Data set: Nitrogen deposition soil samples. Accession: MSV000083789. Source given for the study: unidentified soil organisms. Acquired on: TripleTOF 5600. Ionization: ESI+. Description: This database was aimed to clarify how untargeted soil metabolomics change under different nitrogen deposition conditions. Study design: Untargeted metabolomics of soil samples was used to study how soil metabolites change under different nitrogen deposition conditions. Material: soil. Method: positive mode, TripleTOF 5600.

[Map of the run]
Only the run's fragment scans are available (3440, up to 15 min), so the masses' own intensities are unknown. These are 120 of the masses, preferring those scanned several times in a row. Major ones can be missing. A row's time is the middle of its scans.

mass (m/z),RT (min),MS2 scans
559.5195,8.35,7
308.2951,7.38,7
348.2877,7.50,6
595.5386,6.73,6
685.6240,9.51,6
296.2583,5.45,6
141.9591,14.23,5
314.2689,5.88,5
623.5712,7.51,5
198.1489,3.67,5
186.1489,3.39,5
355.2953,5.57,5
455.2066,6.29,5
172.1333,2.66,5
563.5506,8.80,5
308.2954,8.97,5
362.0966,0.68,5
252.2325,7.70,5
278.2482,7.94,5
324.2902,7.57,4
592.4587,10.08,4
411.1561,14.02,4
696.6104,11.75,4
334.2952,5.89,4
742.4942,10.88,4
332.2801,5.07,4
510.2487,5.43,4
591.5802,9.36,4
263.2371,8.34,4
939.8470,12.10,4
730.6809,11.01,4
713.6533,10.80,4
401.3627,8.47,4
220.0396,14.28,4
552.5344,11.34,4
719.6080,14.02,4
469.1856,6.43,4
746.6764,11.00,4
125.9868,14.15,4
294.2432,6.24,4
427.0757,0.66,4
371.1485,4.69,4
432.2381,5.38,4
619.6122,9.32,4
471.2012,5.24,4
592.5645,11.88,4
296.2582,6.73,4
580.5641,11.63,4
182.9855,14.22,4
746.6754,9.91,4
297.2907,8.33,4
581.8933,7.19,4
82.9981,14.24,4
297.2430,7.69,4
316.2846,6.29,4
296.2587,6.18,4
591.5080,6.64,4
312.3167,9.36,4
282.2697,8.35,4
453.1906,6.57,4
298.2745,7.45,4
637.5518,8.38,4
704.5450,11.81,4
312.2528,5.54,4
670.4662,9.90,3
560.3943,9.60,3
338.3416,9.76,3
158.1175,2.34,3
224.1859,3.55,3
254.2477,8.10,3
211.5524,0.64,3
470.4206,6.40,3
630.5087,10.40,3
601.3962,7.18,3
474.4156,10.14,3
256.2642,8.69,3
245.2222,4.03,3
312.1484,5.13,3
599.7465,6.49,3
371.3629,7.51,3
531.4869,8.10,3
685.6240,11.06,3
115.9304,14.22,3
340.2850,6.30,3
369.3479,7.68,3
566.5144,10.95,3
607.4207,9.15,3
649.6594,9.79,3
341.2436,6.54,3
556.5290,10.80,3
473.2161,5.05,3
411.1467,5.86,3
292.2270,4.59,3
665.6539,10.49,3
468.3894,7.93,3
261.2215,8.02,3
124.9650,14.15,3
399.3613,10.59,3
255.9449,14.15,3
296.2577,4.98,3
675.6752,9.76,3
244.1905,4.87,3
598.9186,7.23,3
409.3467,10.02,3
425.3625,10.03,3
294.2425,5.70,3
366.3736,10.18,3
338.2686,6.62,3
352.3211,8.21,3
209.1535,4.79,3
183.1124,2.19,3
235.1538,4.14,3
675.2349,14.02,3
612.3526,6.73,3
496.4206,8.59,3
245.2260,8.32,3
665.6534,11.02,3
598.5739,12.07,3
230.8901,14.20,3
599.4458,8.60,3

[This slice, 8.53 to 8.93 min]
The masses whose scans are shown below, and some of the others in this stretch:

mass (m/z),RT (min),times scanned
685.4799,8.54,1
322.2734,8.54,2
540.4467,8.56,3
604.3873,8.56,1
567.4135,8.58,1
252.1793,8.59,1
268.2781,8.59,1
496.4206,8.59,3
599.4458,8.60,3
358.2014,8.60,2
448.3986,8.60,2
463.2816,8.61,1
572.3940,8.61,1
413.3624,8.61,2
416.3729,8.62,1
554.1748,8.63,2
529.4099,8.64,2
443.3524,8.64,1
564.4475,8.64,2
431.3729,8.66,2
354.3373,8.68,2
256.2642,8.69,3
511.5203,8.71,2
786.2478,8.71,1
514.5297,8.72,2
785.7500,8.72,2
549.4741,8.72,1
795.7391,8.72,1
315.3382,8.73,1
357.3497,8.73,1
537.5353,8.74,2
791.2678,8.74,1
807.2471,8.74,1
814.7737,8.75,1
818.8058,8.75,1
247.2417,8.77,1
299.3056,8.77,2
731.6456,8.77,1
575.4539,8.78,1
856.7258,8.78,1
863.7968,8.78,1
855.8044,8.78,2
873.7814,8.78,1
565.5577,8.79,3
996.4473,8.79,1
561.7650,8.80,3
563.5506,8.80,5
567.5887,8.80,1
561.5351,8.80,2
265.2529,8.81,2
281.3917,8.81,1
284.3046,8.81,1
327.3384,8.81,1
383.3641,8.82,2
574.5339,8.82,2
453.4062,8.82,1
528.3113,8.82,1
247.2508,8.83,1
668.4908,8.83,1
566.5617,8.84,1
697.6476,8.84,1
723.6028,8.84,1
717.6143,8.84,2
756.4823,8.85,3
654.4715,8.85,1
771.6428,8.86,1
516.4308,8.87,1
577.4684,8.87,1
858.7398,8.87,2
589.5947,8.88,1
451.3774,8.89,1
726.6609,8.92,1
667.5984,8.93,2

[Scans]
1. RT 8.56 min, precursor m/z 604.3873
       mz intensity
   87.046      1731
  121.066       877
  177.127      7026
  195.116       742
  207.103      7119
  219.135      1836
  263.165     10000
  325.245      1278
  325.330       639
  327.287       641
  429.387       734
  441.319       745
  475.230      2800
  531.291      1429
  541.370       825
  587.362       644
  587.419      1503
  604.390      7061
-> Cc1cc(CCC(=O)OCCOCCOCCOC(=O)CCc2cc(C)c(O)c(C(C)(C)C)c2)cc(C(C)(C)C)c1O or a close isomer (C34H50O8, [M+NH4]+).
Chance of each structure for C34H50O8 [M+NH4]+:
  Cc1cc(CCC(=O)OCCOCCOCCOC(=O)CCc2cc(C)c(O)c(C(C)(C)C)c2)cc(C(C)(C)C)c1O (0.39)
  Cc1cc(O)c(C(C)(C)C)cc1CCC(=O)OCCOCCOCCOC(=O)CCc1cc(C(C)(C)C)c(O)cc1C (0.05)
  something else (0.56)
Peak formulas, by exact mass:
  m/z 604.390 C34H54NO8+ (precursor)
  m/z 587.362 C34H51O8+ loss of NH3
  m/z 531.291 C30H43O8+ loss of C4H11N
  m/z 475.230 C26H35O8+
  m/z 327.287 C20H39O3+
  m/z 263.165 C16H23O3+
  m/z 207.103 C12H15O3+
  m/z 195.116 C15H15+
  m/z 177.127 C12H17O+
  m/z 121.066 C8H9O+

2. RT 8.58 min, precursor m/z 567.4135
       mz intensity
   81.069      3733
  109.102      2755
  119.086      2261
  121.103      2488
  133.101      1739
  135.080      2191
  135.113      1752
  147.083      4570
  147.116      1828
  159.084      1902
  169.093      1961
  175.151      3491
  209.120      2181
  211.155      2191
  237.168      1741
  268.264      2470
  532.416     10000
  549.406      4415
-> Mass differences fit H2O to 549.406. Fragments with one fitting formula: 133.101 C10H13+, 121.103 C9H13+, 119.086 C9H11+, 109.102 C8H13+. No formula scored well. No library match.

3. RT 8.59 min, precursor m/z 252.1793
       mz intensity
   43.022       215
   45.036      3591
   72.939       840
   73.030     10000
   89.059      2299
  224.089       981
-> Likely formula C11H22O5 ([M+NH4]+, ion C11H26NO5+). Likely class: Carboxylic acids and derivatives.
Chance of each structure for C11H22O5 [M+NH4]+:
  2-[2-(2-butoxyethoxy)ethoxy]ethyl formate, CCCCOCCOCCOCCOC=O (0.62)
  something else (0.38)
Peak formulas, by exact mass:
  m/z 89.059 C4H9O2+
  m/z 73.030 C3H5O2+

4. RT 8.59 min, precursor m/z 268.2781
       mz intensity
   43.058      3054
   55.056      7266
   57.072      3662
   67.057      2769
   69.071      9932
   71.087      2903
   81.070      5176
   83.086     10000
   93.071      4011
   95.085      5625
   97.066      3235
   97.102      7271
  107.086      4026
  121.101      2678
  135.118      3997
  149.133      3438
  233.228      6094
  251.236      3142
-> Fragments with one fitting formula: 69.071 C5H9+. No formula scored well. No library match.

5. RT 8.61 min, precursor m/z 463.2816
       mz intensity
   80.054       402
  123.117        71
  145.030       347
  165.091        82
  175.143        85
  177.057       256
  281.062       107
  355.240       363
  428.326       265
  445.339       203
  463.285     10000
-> Composition C28H40NaO4+; not identified further. Another ion of the same compound would help confirm this.

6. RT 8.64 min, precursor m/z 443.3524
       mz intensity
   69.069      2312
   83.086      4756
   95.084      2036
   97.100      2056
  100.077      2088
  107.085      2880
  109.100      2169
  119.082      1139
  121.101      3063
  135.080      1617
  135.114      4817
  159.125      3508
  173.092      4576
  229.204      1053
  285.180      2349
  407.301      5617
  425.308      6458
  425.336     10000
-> Fragments with one fitting formula: 121.101 C9H13+, 100.077 C5H10NO+, 97.100 C7H13+, 83.086 C6H11+, 69.069 C5H9+. No formula scored well. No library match.

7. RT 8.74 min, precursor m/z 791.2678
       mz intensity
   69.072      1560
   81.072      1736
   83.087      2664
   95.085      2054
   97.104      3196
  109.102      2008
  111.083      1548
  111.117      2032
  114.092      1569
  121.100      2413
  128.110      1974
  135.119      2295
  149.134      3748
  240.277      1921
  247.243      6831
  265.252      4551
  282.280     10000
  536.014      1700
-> Fragments with one fitting formula: 149.134 C11H17+, 111.117 C8H15+, 109.102 C8H13+. No formula scored well. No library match.

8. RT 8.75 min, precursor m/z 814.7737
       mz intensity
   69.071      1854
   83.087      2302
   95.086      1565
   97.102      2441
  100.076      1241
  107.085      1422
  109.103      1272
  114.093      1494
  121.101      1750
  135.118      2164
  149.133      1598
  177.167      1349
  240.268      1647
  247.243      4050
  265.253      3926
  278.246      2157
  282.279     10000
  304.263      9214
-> Fragments with one fitting formula: 149.133 C11H17+, 135.118 C10H15+, 114.093 C6H12NO+, 109.103 C8H13+, 97.102 C7H13+, 95.086 C7H11+. No formula scored well. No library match.

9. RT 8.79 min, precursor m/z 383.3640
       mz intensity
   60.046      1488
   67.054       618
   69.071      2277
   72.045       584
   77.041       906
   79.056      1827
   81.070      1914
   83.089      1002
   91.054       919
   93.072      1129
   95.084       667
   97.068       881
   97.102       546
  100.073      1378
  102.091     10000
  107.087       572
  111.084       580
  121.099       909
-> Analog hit: FA 18:1 amide of putrescine | [M+H]+ | delta +30.0106 | +CH2O. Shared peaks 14, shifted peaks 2. That gives C23H46N2O2 ([M+H]+). Treat the relationship as a lead only.
Peak formulas, by exact mass:
  m/z 121.099 C4H13N2O2+
  m/z 107.087 C8H11+
  m/z 102.091 C5H12NO+
  m/z 97.102 C7H13+
  m/z 81.070 C6H9+
  m/z 79.056 C6H7+
  m/z 69.071 C5H9+
  m/z 67.054 C5H7+

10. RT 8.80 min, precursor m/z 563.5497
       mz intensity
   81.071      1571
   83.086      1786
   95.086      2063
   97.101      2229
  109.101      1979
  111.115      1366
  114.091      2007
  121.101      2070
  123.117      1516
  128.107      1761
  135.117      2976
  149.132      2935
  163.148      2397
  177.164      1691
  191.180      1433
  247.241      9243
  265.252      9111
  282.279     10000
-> Composition C36H71N2O2+; not identified further.
Peak formulas, by exact mass:
  m/z 282.279 C18H36NO+
  m/z 265.252 C18H33O+
  m/z 247.241 C18H31+
  m/z 191.180 C14H23+
  m/z 177.164 C13H21+
  m/z 163.148 C12H19+
  m/z 149.132 C11H17+
  m/z 135.117 C10H15+
  m/z 128.107 C7H14NO+
  m/z 123.117 C9H15+
  m/z 121.101 C9H13+
  m/z 114.091 C6H12NO+
  m/z 109.101 C8H13+
  m/z 97.101 C7H13+
  m/z 95.086 C7H11+
  m/z 83.086 C6H11+
  m/z 81.071 C6H9+

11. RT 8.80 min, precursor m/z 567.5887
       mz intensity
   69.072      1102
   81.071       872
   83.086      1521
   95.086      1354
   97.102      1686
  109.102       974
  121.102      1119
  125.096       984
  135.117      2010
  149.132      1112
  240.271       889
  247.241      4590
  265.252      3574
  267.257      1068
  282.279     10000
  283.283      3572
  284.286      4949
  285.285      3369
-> Fragments with one fitting formula: 121.102 C9H13+, 109.102 C8H13+, 97.102 C7H13+, 95.086 C7H11+, 83.086 C6H11+, 81.071 C6H9+. No formula scored well. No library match.

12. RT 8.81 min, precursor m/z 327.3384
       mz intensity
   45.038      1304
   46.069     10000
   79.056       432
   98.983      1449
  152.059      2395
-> Ion formula probably C20H43N2O+. A better scan would help confirm this. Much of the strong signal is not assigned to this ion.

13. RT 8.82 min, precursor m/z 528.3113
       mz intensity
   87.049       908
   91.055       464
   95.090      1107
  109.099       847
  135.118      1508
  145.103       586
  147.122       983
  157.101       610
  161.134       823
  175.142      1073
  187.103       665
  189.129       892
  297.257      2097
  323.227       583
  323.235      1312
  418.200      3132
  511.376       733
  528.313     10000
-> Fragments with one fitting formula: 157.101 C12H13+, 135.118 C10H15+, 91.055 C7H7+. No formula scored well. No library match.

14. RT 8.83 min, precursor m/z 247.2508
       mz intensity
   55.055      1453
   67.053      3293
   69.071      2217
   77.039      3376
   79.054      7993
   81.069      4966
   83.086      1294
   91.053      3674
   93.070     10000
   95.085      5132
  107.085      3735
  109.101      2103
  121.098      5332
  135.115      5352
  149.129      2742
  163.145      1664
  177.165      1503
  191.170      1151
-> No formula scored well. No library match.

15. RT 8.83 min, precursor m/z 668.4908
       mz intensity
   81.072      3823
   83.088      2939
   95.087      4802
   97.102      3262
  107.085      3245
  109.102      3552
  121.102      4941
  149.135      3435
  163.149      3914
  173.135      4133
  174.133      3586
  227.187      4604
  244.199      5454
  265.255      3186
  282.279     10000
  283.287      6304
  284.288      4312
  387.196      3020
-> Fragments with one fitting formula: 163.149 C12H19+, 121.102 C9H13+, 109.102 C8H13+, 97.102 C7H13+, 95.087 C7H11+. No formula scored well. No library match.

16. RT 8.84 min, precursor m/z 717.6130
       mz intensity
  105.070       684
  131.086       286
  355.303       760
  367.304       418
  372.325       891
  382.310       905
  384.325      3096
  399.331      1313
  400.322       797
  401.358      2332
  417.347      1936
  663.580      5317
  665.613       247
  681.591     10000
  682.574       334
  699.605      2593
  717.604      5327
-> Mass differences fit H2O to 699.605, 2 H2O to 681.591, 3 H2O to 663.580. No formula scored well. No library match.

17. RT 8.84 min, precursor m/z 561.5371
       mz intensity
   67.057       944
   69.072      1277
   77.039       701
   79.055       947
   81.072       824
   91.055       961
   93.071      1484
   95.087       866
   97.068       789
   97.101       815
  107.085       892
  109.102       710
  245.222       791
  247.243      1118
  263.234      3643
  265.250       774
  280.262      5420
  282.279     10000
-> Fragments with one fitting formula: 109.102 C8H13+, 97.101 C7H13+, 95.087 C7H11+, 93.071 C7H9+, 91.055 C7H7+, 79.055 C6H7+, 77.039 C6H5+. No formula scored well. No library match.

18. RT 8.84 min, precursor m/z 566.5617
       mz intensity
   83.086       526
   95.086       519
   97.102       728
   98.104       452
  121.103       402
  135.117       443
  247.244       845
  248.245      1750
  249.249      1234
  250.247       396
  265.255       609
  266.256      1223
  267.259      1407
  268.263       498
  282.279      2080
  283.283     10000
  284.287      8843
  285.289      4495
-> Fragments with one fitting formula: 97.102 C7H13+, 95.086 C7H11+, 83.086 C6H11+. No formula scored well. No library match.

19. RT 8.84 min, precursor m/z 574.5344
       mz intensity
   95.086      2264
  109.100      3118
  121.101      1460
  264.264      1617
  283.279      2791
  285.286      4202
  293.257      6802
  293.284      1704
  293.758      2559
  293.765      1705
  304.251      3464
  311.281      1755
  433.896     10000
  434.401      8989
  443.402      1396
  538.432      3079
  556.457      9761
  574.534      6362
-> Fragments with one fitting formula: 121.101 C9H13+, 95.086 C7H11+. No formula scored well. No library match.

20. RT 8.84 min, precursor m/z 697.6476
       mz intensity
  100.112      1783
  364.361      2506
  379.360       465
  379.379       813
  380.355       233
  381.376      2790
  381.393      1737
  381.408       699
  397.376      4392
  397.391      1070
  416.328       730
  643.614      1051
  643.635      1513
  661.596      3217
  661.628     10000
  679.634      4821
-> Likely formula C42H84N2O5 ([M+H]+, ion C42H85N2O5+). A better scan would help confirm this.
Peak formulas, by exact mass:
  m/z 679.634 C42H83N2O4+ loss of H2O
  m/z 661.628 C42H81N2O3+ loss of 2 H2O
  m/z 643.635 C39H83N2O4+ loss of C3H2O
  m/z 643.614 C42H79N2O2+ loss of 3 H2O
  m/z 397.376 C24H49N2O2+
  m/z 381.408 C26H53O+
  m/z 381.376 C25H49O2+
  m/z 379.360 C25H47O2+
  m/z 100.112 C6H14N+

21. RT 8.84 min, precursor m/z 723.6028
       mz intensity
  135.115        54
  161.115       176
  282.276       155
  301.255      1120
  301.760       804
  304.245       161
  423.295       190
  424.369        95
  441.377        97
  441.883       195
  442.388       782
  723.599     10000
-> Ion formula probably C44H80N2NaO4+. Another ion of the same compound would help confirm this.
Peak formulas, by exact mass:
  m/z 723.599 C44H80N2NaO4+ (precursor)
  m/z 442.388 C26H52NO4+
  m/z 423.295 C25H40N2NaO2+
  m/z 301.255 C21H33O+

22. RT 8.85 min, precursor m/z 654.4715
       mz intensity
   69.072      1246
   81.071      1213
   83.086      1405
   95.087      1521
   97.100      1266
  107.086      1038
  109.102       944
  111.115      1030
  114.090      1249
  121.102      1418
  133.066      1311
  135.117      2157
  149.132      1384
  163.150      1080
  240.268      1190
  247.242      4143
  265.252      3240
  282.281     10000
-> Fragments with one fitting formula: 135.117 C10H15+, 121.102 C9H13+, 109.102 C8H13+, 107.086 C8H11+, 97.100 C7H13+, 95.087 C7H11+, 83.086 C6H11+, 81.071 C6H9+. Ranked ion formulas (unconfirmed): C40H64NO6+ 0.25. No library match.

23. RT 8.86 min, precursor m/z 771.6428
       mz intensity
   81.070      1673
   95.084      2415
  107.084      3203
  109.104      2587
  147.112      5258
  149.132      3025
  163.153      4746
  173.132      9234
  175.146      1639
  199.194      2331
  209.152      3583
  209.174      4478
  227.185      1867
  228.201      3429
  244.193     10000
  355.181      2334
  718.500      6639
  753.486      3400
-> Fragments with one fitting formula: 147.112 C6H15N2O2+. No formula scored well. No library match.

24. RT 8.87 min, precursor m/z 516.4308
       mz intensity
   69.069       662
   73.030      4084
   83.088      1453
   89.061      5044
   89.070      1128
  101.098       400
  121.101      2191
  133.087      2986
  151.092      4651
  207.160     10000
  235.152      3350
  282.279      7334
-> Fragments with one fitting formula: 89.070 C3H9N2O+, 89.061 C4H9O2+, 73.030 C3H5O2+, 69.069 C5H9+. Commonly read as 89.061 (polyethylene glycol unit), though other structures fit. No formula scored well. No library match.

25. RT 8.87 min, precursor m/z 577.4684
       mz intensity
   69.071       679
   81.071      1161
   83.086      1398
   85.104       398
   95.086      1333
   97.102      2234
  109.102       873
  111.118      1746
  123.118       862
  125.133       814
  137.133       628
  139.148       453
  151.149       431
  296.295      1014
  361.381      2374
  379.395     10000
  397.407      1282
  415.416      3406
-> Level 3: C32H64O8 | [M+H]+ | CC(O)CCCCCCCCCCCCCCCCCCCCCC(O)CCOC1OC(CO)C(O)C(O)C1O or isomer Chain, branch and double-bond positions are not determined.
Peak formulas, by exact mass:
  m/z 415.416 C26H55O3+
  m/z 397.407 C26H53O2+
  m/z 379.395 C26H51O+
  m/z 151.149 C11H19+
  m/z 139.148 C10H19+
  m/z 137.133 C10H17+
  m/z 125.133 C9H17+
  m/z 123.118 C9H15+
  m/z 111.118 C8H15+
  m/z 109.102 C8H13+
  m/z 97.102 C7H13+
  m/z 95.086 C7H11+

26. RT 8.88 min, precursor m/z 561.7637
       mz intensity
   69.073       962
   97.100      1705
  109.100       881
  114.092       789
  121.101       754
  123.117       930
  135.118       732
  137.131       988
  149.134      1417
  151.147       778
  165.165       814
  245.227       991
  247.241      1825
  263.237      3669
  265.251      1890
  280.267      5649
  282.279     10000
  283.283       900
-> Fragments with one fitting formula: 165.165 C12H21+, 149.134 C11H17+, 135.118 C10H15+, 123.117 C9H15+, 97.100 C7H13+. No formula scored well. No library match.

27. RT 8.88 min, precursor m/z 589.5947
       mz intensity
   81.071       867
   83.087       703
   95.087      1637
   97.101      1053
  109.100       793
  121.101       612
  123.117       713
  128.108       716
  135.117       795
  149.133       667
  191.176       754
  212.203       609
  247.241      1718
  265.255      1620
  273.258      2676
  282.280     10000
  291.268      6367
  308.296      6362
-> Fragments with one fitting formula: 149.133 C11H17+, 135.117 C10H15+, 123.117 C9H15+, 97.101 C7H13+, 95.087 C7H11+, 83.087 C6H11+, 81.071 C6H9+. No formula scored well. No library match.

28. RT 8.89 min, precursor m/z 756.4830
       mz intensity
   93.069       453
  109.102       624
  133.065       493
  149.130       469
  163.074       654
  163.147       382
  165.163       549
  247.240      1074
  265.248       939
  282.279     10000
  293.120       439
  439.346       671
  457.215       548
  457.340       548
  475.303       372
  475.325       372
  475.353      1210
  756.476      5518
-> Fragments with one fitting formula: 109.102 C8H13+. Ranked ion formulas (unconfirmed): C38H72NNaO10P+ 0.17. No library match.

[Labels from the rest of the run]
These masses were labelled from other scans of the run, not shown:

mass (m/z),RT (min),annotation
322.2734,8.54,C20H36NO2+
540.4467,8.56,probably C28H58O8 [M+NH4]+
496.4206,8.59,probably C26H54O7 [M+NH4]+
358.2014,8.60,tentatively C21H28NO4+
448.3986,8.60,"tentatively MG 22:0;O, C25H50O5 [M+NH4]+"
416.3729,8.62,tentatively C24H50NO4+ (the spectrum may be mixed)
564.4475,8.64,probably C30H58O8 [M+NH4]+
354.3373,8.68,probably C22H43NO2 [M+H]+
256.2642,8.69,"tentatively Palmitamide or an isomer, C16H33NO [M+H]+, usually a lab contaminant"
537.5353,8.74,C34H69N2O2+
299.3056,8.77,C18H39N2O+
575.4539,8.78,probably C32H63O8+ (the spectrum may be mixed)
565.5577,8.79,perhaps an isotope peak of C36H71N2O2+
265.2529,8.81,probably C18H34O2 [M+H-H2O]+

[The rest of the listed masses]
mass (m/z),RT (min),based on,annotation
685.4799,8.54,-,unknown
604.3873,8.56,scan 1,"Cc1cc(CCC(=O)OCCOCCOCCOC(=O)CCc2cc(C)c(O)c(C(C)(C)C)c2)cc(C(C)(C)C)c1O or an isomer, C34H50O8 [M+NH4]+, usually a lab contaminant"
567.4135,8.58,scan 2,unknown
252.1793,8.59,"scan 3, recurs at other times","probably C11H22O5 [M+NH4]+ (perhaps background, or a peak's tail)"
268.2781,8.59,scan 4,unknown
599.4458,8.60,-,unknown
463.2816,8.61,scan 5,probably C28H40NaO4+
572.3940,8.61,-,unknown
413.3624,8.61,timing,probably [M+H-H2O]+ of the molecule that gives 448.3986 (tentatively MG 22:0;O)
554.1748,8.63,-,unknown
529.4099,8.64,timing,probably [M+H-H2O]+ of the molecule that gives 564.4475 (C30H58O8)
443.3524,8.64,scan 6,unknown
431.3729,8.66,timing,probably [M+H]+ of the molecule that gives 448.3986 (tentatively MG 22:0;O)
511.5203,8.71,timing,"probably [2M+H]+ of the molecule that gives 256.2642 (tentatively Palmitamide or an isomer), usually a lab contaminant"
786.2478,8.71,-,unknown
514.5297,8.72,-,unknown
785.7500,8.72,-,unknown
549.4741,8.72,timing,"probably [2M+K]+ of the molecule that gives 256.2642 (tentatively Palmitamide or an isomer), usually a lab contaminant"
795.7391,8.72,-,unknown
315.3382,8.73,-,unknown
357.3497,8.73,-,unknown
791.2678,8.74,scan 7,unknown
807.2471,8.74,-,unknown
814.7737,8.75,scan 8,unknown
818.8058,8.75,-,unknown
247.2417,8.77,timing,probably [M+H-2H2O]+ of the molecule that gives 265.2529 (C18H34O2)
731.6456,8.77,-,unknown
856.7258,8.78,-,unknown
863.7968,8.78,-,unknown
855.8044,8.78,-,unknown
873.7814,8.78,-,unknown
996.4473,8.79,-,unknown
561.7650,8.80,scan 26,unknown
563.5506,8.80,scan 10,C36H71N2O2+
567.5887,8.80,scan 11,unknown
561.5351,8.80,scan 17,unknown
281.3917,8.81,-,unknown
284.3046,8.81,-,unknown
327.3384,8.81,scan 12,tentatively C20H43N2O+ (the spectrum may be mixed)
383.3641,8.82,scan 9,probably C23H46N2O2 [M+H]+
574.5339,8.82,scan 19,unknown
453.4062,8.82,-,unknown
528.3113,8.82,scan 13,unknown
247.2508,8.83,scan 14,unknown
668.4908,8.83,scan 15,unknown
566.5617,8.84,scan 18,unknown
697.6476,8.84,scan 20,probably C42H84N2O5 [M+H]+
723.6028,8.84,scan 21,tentatively C44H80N2NaO4+
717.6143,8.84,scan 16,unknown
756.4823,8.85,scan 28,unknown
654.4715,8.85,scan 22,unknown
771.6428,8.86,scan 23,unknown
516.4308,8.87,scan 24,unknown
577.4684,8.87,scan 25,"tentatively CC(O)CCCCCCCCCCCCCCCCCCCCCC(O)CCOC1OC(CO)C(O)C(O)C1O or an isomer, C32H64O8 [M+H]+"
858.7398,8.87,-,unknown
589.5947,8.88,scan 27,unknown
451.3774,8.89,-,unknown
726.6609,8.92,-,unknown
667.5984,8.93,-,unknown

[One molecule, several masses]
- At 8.60 min, 3 masses probably come from one molecule, tentatively MG 22:0;O (C25H50O5): 448.3986 [M+NH4]+, 431.3729 [M+H]+ and 413.3624 [M+H-H2O]+.
- At 8.64 min, 2 masses probably come from one molecule, C30H58O8: 564.4475 [M+NH4]+ and 529.4099 [M+H-H2O]+.
- At 8.69 min, 3 masses probably come from one molecule, tentatively Palmitamide or an isomer (C16H33NO), usually a lab contaminant: 256.2642 [M+H]+, 511.5203 [2M+H]+ and 549.4741 [2M+K]+.
- At 8.81 min, 2 masses probably come from one molecule, C18H34O2: 265.2529 [M+H-H2O]+ and 247.2417 [M+H-2H2O]+.